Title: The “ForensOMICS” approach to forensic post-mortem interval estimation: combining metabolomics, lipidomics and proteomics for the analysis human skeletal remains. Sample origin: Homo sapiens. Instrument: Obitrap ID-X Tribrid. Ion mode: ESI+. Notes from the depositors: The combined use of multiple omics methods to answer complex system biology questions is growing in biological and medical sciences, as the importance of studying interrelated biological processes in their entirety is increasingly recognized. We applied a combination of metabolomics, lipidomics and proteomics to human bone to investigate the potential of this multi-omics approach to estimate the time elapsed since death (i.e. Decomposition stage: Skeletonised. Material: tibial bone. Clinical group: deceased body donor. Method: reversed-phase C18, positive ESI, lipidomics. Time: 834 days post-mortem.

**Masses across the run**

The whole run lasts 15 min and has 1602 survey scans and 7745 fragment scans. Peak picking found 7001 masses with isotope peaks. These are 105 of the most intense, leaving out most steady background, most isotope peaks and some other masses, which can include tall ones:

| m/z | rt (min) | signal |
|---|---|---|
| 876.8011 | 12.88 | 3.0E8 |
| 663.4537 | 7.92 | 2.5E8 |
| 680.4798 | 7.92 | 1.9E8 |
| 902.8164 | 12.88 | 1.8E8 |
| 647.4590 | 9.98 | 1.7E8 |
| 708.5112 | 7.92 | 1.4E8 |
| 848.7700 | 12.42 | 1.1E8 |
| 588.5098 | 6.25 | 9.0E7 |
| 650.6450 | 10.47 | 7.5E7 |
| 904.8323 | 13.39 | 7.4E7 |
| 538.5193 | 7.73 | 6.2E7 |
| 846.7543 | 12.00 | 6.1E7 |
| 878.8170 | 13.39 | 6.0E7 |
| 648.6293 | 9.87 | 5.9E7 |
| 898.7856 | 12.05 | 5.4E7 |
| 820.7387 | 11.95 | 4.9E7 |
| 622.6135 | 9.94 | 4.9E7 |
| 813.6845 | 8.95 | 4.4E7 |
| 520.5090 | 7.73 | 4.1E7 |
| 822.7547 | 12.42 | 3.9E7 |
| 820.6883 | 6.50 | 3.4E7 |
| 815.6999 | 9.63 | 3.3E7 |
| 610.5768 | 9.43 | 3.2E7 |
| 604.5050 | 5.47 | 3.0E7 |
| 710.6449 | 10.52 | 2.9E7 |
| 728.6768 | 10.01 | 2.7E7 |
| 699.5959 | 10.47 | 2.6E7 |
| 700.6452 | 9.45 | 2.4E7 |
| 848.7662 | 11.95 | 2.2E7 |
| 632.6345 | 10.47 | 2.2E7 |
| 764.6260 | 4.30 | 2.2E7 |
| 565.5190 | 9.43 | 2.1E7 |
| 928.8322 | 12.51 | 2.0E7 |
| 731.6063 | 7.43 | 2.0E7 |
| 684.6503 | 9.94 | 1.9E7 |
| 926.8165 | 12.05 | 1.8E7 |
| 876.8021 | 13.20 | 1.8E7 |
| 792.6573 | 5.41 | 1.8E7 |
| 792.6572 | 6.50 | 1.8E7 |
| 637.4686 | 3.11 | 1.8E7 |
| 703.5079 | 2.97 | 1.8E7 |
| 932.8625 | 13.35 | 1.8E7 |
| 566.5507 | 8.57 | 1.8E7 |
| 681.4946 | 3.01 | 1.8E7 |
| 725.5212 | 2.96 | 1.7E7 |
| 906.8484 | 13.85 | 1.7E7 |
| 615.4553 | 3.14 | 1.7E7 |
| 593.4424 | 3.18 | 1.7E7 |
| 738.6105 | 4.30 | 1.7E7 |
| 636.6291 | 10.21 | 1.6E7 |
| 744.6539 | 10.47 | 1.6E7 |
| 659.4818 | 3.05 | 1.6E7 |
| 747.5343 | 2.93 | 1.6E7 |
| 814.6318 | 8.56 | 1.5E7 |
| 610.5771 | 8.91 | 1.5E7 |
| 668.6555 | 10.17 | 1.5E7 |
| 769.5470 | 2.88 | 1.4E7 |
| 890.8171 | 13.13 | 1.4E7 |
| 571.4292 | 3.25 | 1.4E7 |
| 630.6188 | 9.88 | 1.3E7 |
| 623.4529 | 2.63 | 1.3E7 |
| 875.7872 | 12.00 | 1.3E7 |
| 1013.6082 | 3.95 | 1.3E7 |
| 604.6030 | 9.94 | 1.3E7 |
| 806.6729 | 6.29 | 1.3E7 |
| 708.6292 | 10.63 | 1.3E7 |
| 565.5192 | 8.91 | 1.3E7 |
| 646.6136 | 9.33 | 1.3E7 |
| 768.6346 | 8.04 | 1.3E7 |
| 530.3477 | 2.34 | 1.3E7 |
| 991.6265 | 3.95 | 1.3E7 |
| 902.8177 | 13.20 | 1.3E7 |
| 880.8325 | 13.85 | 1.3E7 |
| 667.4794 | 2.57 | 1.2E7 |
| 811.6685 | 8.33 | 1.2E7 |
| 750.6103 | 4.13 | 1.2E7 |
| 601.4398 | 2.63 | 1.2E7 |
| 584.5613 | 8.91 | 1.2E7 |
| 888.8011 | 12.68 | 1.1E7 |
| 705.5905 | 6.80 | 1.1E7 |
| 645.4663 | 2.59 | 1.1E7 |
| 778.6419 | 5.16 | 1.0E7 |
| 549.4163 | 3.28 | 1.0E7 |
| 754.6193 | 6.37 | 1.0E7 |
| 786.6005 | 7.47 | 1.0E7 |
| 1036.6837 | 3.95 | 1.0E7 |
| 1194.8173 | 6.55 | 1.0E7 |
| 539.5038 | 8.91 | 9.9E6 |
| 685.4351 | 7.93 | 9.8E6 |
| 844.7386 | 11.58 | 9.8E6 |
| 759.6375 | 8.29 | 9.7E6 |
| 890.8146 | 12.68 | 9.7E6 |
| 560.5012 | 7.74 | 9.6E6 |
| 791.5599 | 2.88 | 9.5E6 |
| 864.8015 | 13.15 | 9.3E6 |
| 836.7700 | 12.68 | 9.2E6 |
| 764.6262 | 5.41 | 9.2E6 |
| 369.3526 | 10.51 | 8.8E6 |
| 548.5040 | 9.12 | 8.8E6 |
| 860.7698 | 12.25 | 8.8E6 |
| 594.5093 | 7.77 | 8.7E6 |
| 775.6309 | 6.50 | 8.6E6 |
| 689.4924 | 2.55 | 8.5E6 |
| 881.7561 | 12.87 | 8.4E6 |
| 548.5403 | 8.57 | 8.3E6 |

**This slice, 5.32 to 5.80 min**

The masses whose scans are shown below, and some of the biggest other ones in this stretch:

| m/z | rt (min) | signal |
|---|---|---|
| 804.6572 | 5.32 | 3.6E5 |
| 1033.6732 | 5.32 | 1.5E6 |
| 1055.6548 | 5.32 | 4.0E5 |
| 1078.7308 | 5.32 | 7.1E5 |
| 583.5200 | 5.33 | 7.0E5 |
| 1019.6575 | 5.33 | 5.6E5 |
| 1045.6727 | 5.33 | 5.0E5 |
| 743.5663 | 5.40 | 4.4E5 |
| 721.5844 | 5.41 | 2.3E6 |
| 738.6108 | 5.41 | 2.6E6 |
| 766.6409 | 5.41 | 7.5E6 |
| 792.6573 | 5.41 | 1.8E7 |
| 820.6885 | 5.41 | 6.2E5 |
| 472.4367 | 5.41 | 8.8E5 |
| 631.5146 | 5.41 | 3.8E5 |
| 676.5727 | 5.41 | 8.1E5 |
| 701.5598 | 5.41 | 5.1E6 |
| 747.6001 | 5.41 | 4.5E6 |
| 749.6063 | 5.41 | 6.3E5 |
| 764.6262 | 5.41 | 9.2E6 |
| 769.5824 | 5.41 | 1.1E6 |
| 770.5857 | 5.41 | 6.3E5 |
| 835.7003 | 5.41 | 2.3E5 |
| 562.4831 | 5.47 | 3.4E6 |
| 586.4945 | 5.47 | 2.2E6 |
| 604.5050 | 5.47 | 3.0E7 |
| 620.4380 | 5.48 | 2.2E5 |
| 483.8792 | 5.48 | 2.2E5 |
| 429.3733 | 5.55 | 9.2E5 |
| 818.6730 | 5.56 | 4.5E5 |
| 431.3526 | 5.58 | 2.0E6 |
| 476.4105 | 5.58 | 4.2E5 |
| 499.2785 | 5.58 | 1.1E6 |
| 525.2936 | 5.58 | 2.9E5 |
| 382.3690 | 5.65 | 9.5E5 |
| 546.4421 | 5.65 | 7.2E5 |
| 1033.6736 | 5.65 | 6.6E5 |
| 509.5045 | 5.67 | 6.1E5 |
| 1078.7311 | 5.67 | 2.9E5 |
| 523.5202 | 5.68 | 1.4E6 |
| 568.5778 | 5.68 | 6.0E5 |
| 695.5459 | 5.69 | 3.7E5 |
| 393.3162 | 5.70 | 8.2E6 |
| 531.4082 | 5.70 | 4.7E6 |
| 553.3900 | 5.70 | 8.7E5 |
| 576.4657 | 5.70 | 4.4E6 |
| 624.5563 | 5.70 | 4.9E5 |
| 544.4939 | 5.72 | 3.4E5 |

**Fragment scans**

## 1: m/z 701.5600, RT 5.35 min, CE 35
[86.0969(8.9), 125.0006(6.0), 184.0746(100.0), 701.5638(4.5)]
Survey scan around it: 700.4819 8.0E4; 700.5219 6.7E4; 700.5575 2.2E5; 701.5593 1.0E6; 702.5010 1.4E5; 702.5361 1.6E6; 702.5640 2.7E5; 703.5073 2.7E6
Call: Lipid SM 34:2;O2 (C39H77N2O6P, [M+H]+); chains and positions are not fixed.
Peaks:
m/z 86.0969 C5H12N+
m/z 125.0006 C2H6O4P+
m/z 701.5638 precursor

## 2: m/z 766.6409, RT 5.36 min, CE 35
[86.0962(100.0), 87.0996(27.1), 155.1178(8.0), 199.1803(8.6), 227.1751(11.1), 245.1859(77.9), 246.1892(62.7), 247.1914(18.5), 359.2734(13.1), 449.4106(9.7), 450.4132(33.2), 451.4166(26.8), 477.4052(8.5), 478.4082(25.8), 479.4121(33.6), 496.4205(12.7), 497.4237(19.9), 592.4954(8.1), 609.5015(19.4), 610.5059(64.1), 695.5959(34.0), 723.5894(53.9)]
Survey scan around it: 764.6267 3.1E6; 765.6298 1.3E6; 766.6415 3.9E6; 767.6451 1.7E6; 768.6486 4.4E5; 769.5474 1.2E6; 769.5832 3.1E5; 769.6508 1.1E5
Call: Small ions: 155.1178 C8H15N2O+, 86.0962 C5H12N+. Possible markers: 86.0962 (leucine or isoleucine immonium). No confident formula. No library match.

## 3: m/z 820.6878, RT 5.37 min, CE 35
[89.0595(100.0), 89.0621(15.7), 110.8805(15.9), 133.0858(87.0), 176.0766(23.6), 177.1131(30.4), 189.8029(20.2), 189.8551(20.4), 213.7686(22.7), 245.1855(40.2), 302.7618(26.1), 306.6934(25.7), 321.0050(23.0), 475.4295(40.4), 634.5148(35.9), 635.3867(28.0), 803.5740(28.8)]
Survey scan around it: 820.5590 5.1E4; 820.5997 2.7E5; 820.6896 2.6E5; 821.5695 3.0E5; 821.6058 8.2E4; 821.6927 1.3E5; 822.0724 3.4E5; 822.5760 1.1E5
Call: Small ions: 89.0595 C4H9O2+. Possible markers: 89.0595 (polyethylene glycol unit). No confident formula. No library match. The spectrum may be mixed.

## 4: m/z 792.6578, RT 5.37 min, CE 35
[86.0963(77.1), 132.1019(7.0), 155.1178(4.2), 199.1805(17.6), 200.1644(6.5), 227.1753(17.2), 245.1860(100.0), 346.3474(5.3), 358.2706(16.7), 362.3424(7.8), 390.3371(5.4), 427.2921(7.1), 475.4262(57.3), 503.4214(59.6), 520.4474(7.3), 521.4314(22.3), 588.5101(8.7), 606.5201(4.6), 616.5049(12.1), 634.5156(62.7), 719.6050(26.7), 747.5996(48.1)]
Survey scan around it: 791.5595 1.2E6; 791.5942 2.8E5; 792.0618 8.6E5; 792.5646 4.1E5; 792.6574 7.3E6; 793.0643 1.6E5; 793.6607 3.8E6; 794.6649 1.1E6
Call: Losses from the precursor: C2H7N to 747.5996. Small ions: 132.1019 C6H14NO2+, 86.0963 C5H12N+. Possible markers: 86.0963 (leucine or isoleucine immonium). No confident formula. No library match.

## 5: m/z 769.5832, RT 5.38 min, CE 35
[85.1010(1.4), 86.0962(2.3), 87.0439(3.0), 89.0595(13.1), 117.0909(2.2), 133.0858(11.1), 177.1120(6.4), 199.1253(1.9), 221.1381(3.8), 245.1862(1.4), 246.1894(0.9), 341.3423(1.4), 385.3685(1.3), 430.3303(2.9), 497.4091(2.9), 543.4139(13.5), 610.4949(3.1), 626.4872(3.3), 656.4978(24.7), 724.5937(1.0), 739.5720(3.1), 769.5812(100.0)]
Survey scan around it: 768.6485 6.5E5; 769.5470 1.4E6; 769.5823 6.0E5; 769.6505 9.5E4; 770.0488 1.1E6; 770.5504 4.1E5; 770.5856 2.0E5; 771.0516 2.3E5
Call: Small ions: 117.0909 C6H13O2+, 89.0595 C4H9O2+, 87.0439 C4H7O2+, 86.0962 C5H12N+, 85.1010 C6H13+. Possible markers: 89.0595 (polyethylene glycol unit). No confident formula. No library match. The spectrum may be mixed.

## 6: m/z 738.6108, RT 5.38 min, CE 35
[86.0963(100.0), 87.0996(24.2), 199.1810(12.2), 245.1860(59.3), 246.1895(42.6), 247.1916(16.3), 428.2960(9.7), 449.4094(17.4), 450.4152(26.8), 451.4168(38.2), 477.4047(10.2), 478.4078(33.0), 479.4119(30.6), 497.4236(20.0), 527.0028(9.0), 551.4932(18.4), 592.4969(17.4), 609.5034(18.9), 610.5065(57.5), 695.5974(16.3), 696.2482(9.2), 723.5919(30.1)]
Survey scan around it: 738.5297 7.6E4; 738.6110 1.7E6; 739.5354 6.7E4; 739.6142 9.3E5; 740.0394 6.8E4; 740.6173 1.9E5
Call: Best ion formula, uncertain: C41H80N5O6+. Another ion of the same compound would help confirm this.
Peaks:
m/z 86.0963 C5H12N+
m/z 199.1810 C11H23N2O+
m/z 245.1860 C12H25N2O3+
m/z 449.4094 C28H53N2O2+
m/z 450.4152 C26H52N5O+
m/z 477.4047 C29H53N2O3+
m/z 592.4969 C39H64N2O2+•
m/z 610.5065 C39H66N2O3+•

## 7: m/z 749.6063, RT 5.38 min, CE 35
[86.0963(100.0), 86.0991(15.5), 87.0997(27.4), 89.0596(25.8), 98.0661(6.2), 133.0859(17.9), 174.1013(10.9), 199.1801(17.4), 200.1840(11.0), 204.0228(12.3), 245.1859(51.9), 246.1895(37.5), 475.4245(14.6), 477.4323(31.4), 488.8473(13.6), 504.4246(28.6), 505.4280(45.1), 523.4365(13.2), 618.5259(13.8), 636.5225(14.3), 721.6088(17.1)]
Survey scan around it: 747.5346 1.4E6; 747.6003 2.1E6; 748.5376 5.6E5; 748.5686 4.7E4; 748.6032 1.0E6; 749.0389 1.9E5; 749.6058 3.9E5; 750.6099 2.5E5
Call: Losses from the precursor: CO to 721.6088. Small ions: 89.0596 C4H9O2+, 86.0963 C5H12N+. Possible markers: 89.0596 (polyethylene glycol unit), 86.0963 (leucine or isoleucine immonium). No confident formula. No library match.

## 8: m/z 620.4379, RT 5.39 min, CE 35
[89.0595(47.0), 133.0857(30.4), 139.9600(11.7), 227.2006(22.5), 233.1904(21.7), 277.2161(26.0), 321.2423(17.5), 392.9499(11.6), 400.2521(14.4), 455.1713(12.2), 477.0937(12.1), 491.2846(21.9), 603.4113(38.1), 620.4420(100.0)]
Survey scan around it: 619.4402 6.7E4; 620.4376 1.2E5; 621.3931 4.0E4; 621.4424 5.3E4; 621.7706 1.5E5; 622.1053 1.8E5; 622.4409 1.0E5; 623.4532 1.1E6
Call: Losses from the precursor: NH3 to 603.4113. Small ions: 89.0595 C4H9O2+. Possible markers: 89.0595 (polyethylene glycol unit). No confident formula. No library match.

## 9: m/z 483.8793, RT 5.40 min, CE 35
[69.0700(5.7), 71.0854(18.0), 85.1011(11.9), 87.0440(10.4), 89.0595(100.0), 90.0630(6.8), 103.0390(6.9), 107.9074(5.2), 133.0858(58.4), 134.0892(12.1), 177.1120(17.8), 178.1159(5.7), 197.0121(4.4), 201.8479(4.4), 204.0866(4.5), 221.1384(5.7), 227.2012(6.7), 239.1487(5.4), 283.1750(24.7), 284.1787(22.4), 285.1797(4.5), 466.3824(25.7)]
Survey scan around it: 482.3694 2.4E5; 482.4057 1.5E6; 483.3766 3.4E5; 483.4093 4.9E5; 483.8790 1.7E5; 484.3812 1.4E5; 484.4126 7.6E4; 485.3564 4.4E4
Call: Small ions: 103.0390 C4H7O3+, 89.0595 C4H9O2+, 87.0440 C4H7O2+, 85.1011 C6H13+, 71.0854 C5H11+, 69.0700 C5H9+. Possible markers: 89.0595 (polyethylene glycol unit). No confident formula. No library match. The spectrum may be mixed.

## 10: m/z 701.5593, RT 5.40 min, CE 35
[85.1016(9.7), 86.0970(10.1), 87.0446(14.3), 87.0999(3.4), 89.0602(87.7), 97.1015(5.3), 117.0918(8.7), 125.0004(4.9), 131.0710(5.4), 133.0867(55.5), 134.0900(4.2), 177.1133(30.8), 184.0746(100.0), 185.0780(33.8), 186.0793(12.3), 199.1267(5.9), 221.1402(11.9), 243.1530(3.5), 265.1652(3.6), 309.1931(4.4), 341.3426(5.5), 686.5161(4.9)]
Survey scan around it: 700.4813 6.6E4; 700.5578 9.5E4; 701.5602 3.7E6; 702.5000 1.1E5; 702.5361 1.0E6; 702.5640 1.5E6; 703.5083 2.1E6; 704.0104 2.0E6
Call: Lipid SM 34:2;O2 (C39H77N2O6P, [M+H]+); chains and positions are not fixed.
Peaks:
m/z 85.1016 C6H13+
m/z 86.0970 C5H12N+
m/z 87.0446 C4H7O2+
m/z 97.1015 C7H13+
m/z 117.0918 C6H13O2+
m/z 125.0004 C2H6O4P+
m/z 131.0710 C6H11O3+
m/z 309.1931 C13H30N2O4P+

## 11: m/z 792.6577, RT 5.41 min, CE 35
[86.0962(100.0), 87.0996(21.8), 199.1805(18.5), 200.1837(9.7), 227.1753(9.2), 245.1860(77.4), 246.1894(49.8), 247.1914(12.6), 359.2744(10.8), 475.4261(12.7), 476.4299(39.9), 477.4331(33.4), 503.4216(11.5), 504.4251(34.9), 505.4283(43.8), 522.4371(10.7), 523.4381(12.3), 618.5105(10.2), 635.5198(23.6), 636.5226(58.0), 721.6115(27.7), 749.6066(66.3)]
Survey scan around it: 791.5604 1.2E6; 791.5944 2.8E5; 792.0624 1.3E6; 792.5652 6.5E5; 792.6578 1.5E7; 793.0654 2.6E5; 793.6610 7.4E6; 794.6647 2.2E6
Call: Small ions: 86.0962 C5H12N+. Possible markers: 86.0962 (leucine or isoleucine immonium). No confident formula. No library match.

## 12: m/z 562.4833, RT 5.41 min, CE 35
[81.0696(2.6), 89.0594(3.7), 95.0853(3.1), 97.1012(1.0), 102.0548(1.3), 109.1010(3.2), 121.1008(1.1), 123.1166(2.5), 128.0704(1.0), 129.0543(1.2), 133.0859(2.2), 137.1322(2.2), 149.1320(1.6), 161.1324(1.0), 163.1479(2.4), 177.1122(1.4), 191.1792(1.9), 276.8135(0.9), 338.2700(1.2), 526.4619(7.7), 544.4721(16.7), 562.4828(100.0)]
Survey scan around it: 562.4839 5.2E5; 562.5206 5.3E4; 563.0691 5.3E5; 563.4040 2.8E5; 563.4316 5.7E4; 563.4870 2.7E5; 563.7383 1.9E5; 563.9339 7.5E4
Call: C35H64NO4+; most likely C35H63NO4 as [M+H]+. No structure assigned.
Peaks:
m/z 81.0696 C6H9+
m/z 95.0853 C7H11+
m/z 97.1012 C7H13+
m/z 102.0548 C4H8NO2+
m/z 109.1010 C8H13+
m/z 121.1008 C9H13+
m/z 123.1166 C9H15+
m/z 128.0704 C6H10NO2+
m/z 129.0543 C6H9O3+
m/z 137.1322 C10H17+
m/z 149.1320 C11H17+
m/z 161.1324 C12H17+
m/z 163.1479 C12H19+
m/z 191.1792 C14H23+
m/z 526.4619 C35H60NO2+ (2 H2O lost)
m/z 544.4721 C35H62NO3+ (H2O lost)
m/z 562.4828 precursor
Chance of each structure for C35H63NO4 [M+H]+:
35-aminobacteriohopane-31,32,33,34-tetrol, CC(CC(O)C(O)C(O)C(O)CN)C1CCC2(C)C1CCC1(C)C2CCC2C3(C)CCCC(C)(C)C3CCC21C 0.16
CC(C(O)C(O)C(O)C(O)CN)C1CCC2(C)C1CCC1(C)C2CCC2C3(C)CCC(C)C(C)(C)C3CCC21C (in silico) 0.05
other 0.79

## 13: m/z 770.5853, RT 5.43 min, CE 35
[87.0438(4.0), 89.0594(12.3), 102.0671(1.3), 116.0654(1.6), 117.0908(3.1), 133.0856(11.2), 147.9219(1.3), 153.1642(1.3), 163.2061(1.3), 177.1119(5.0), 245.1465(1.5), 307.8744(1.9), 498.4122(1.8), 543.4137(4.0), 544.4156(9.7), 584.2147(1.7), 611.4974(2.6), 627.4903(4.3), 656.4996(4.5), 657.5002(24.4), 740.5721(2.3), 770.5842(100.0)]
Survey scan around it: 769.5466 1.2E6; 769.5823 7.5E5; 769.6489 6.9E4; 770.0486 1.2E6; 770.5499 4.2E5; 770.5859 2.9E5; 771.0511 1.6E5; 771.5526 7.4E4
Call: Small ions: 153.1642 C11H21+, 117.0908 C6H13O2+, 89.0594 C4H9O2+, 87.0438 C4H7O2+. Possible markers: 89.0594 (polyethylene glycol unit). No confident formula. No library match. The spectrum may be mixed.

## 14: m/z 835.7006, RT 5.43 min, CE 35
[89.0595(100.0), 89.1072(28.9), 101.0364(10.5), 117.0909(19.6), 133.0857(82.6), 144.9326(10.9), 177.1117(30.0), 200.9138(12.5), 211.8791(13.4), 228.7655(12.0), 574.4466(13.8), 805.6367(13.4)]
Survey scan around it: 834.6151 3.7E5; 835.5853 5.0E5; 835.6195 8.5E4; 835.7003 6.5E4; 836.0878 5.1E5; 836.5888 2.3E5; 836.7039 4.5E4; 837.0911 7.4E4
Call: Small ions: 117.0909 C6H13O2+, 89.1072 C4H13N2+, 89.0595 C4H9O2+. Possible markers: 89.0595 (polyethylene glycol unit). No confident formula. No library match. The spectrum may be mixed.

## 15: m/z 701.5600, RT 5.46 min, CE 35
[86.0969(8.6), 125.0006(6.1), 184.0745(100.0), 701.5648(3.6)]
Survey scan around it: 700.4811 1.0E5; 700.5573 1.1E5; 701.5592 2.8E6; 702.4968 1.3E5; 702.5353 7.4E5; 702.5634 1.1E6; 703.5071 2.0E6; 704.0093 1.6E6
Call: Lipid SM 34:2;O2 (C39H77N2O6P, [M+H]+); chains and positions are not fixed.
Peaks:
m/z 86.0969 C5H12N+
m/z 125.0006 C2H6O4P+
m/z 701.5648 precursor

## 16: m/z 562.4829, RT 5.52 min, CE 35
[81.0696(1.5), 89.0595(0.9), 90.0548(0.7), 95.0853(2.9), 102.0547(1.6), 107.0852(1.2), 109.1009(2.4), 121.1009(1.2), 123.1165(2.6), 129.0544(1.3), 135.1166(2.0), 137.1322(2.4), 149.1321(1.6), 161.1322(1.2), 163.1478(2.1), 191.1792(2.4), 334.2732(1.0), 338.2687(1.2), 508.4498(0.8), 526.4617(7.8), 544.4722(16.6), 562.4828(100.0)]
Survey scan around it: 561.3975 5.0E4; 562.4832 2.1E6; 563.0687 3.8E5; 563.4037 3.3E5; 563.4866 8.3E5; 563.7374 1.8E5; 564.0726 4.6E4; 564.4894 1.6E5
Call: C35H64NO4+; most likely C35H63NO4 as [M+H]+. No structure assigned.
Peaks:
m/z 81.0696 C6H9+
m/z 90.0548 C3H8NO2+
m/z 95.0853 C7H11+
m/z 102.0547 C4H8NO2+
m/z 107.0852 C8H11+
m/z 109.1009 C8H13+
m/z 121.1009 C9H13+
m/z 123.1165 C9H15+
m/z 129.0544 C6H9O3+
m/z 135.1166 C10H15+
m/z 137.1322 C10H17+
m/z 149.1321 C11H17+
m/z 161.1322 C12H17+
m/z 163.1478 C12H19+
m/z 191.1792 C14H23+
m/z 334.2732 C21H36NO2+
m/z 338.2687 C20H36NO3+
m/z 508.4498 C35H58NO+ (3 H2O lost)
m/z 526.4617 C35H60NO2+ (2 H2O lost)
m/z 544.4722 C35H62NO3+ (H2O lost)
m/z 562.4828 precursor
Chance of each structure for C35H63NO4 [M+H]+:
35-aminobacteriohopane-31,32,33,34-tetrol, CC(CC(O)C(O)C(O)C(O)CN)C1CCC2(C)C1CCC1(C)C2CCC2C3(C)CCCC(C)(C)C3CCC21C 0.16
CC(C(O)C(O)C(O)C(O)CN)C1CCC2(C)C1CCC1(C)C2CCC2C3(C)CCC(C)C(C)(C)C3CCC21C (in silico) 0.05
other 0.79

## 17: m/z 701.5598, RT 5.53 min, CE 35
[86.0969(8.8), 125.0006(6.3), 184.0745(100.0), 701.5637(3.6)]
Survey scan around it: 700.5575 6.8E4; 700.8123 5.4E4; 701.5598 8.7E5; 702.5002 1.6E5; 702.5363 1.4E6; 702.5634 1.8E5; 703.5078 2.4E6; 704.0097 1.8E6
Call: Lipid SM 34:2;O2 (C39H77N2O6P, [M+H]+); chains and positions are not fixed.
Peaks:
m/z 86.0969 C5H12N+
m/z 125.0006 C2H6O4P+
m/z 701.5637 precursor

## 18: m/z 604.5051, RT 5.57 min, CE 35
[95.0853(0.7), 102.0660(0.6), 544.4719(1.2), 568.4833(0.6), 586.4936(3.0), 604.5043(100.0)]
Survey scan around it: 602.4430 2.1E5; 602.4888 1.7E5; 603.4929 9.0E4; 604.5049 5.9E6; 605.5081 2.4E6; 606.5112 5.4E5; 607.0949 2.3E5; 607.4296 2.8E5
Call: Best ion formula, uncertain: C36H66N3O4+. Another ion of the same compound would help confirm this.
Peaks:
m/z 95.0853 C7H11+
m/z 102.0660 C3H8N3O+
m/z 544.4719 C35H62NO3+ (CH4N2O lost)
m/z 568.4833 C36H62N3O2+ (2 H2O lost)
m/z 586.4936 C36H64N3O3+ (H2O lost)
m/z 604.5043 precursor

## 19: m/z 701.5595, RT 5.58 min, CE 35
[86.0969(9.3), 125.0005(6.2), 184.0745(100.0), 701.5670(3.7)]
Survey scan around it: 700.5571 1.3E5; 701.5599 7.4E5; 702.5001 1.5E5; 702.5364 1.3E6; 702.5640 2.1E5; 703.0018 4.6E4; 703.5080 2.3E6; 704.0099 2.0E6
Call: sphingomyelin; SM 34:2;O2; C39H77N2O6P; [M+H]+.
Peaks:
m/z 86.0969 C5H12N+
m/z 125.0005 C2H6O4P+

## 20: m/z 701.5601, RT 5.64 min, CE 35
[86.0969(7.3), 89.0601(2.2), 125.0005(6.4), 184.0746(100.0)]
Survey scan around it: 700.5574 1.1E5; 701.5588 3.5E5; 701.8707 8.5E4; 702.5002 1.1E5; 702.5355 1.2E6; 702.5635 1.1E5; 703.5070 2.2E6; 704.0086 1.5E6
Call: C39H78N2O6P+; most likely C39H77N2O6P as [M+H]+. No structure assigned. Likely class: Sphingolipids.
Peaks:
m/z 86.0969 C5H12N+
m/z 125.0005 C2H6O4P+

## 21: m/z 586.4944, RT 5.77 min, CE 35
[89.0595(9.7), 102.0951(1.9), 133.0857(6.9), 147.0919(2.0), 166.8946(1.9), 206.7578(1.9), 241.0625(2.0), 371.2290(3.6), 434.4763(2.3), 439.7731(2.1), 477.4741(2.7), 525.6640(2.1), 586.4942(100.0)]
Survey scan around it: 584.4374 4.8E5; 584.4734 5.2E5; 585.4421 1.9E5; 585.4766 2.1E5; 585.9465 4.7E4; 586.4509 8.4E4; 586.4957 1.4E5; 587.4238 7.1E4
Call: This mass peaks at the same time as that of scan 18, which has this ion among its fragments, so it may be a piece broken off in the ion source. Going by this scan only: Small ions: 147.0919 C9H11N2+, 89.0595 C4H9O2+. Possible markers: 89.0595 (polyethylene glycol unit). No confident formula. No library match.

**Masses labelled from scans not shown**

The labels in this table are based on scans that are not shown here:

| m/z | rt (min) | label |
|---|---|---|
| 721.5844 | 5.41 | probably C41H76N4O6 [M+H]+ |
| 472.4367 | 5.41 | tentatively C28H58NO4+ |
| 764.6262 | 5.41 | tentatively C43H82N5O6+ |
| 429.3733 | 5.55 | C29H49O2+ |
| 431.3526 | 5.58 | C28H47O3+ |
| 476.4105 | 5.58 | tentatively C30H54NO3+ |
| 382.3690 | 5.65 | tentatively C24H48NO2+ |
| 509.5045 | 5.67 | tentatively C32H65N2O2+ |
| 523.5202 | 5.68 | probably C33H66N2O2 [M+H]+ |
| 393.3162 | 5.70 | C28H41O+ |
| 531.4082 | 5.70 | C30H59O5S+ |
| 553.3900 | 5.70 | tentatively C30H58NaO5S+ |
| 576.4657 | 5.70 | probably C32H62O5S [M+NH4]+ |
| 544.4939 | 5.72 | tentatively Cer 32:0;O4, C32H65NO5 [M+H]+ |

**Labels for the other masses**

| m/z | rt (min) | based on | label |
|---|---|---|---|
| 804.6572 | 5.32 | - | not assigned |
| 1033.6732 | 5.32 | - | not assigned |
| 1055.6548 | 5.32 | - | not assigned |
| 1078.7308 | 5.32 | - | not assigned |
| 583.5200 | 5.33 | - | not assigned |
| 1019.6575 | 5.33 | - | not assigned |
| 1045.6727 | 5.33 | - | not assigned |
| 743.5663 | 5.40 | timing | probably [M+Na]+ of the molecule that gives 721.5844 (C41H76N4O6) |
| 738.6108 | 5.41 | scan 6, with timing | probably [M+NH4]+ of the molecule that gives 721.5844 (C41H76N4O6) |
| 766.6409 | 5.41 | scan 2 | not assigned |
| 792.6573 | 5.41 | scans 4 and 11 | not assigned |
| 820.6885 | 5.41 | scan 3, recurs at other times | not assigned (perhaps background, or a peak's tail) |
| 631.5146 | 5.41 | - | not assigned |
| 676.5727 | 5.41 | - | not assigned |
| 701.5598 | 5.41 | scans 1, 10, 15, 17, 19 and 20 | SM 34:2;O2, C39H77N2O6P [M+H]+ |
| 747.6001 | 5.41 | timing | probably [M+H]+ of the molecule that gives 764.6262 (tentatively C43H78N4O6) |
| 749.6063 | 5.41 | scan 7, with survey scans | probably an isotope peak of 747.6001 |
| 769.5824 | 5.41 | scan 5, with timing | probably [M+Na]+ of the molecule that gives 764.6262 (tentatively C43H78N4O6) |
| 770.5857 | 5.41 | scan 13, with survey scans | probably an isotope peak of 769.5824 |
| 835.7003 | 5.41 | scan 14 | not assigned |
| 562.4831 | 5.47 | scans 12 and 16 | probably C35H63NO4 [M+H]+ |
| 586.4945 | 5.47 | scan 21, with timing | probably an in-source fragment of the molecule that gives 604.5050 (tentatively C36H66N3O4+) |
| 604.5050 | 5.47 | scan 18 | tentatively C36H66N3O4+ |
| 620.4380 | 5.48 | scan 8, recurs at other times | not assigned (perhaps background, or a peak's tail) |
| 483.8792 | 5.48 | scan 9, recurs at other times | not assigned (perhaps background, or a peak's tail) |
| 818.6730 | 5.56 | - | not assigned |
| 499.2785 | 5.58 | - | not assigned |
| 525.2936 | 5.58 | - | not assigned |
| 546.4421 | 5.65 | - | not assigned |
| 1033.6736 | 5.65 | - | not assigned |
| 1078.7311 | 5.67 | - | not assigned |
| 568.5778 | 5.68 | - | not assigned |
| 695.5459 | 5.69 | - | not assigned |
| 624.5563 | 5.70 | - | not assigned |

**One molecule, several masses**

- At 5.41 min, 3 masses probably come from one molecule, C41H76N4O6: 721.5844 [M+H]+, 743.5663 [M+Na]+ and 738.6108 [M+NH4]+.
- At 5.41 min, 3 masses probably come from one molecule, C43H78N4O6: 764.6262 [M+NH4]+, 747.6001 [M+H]+ and 769.5824 [M+Na]+.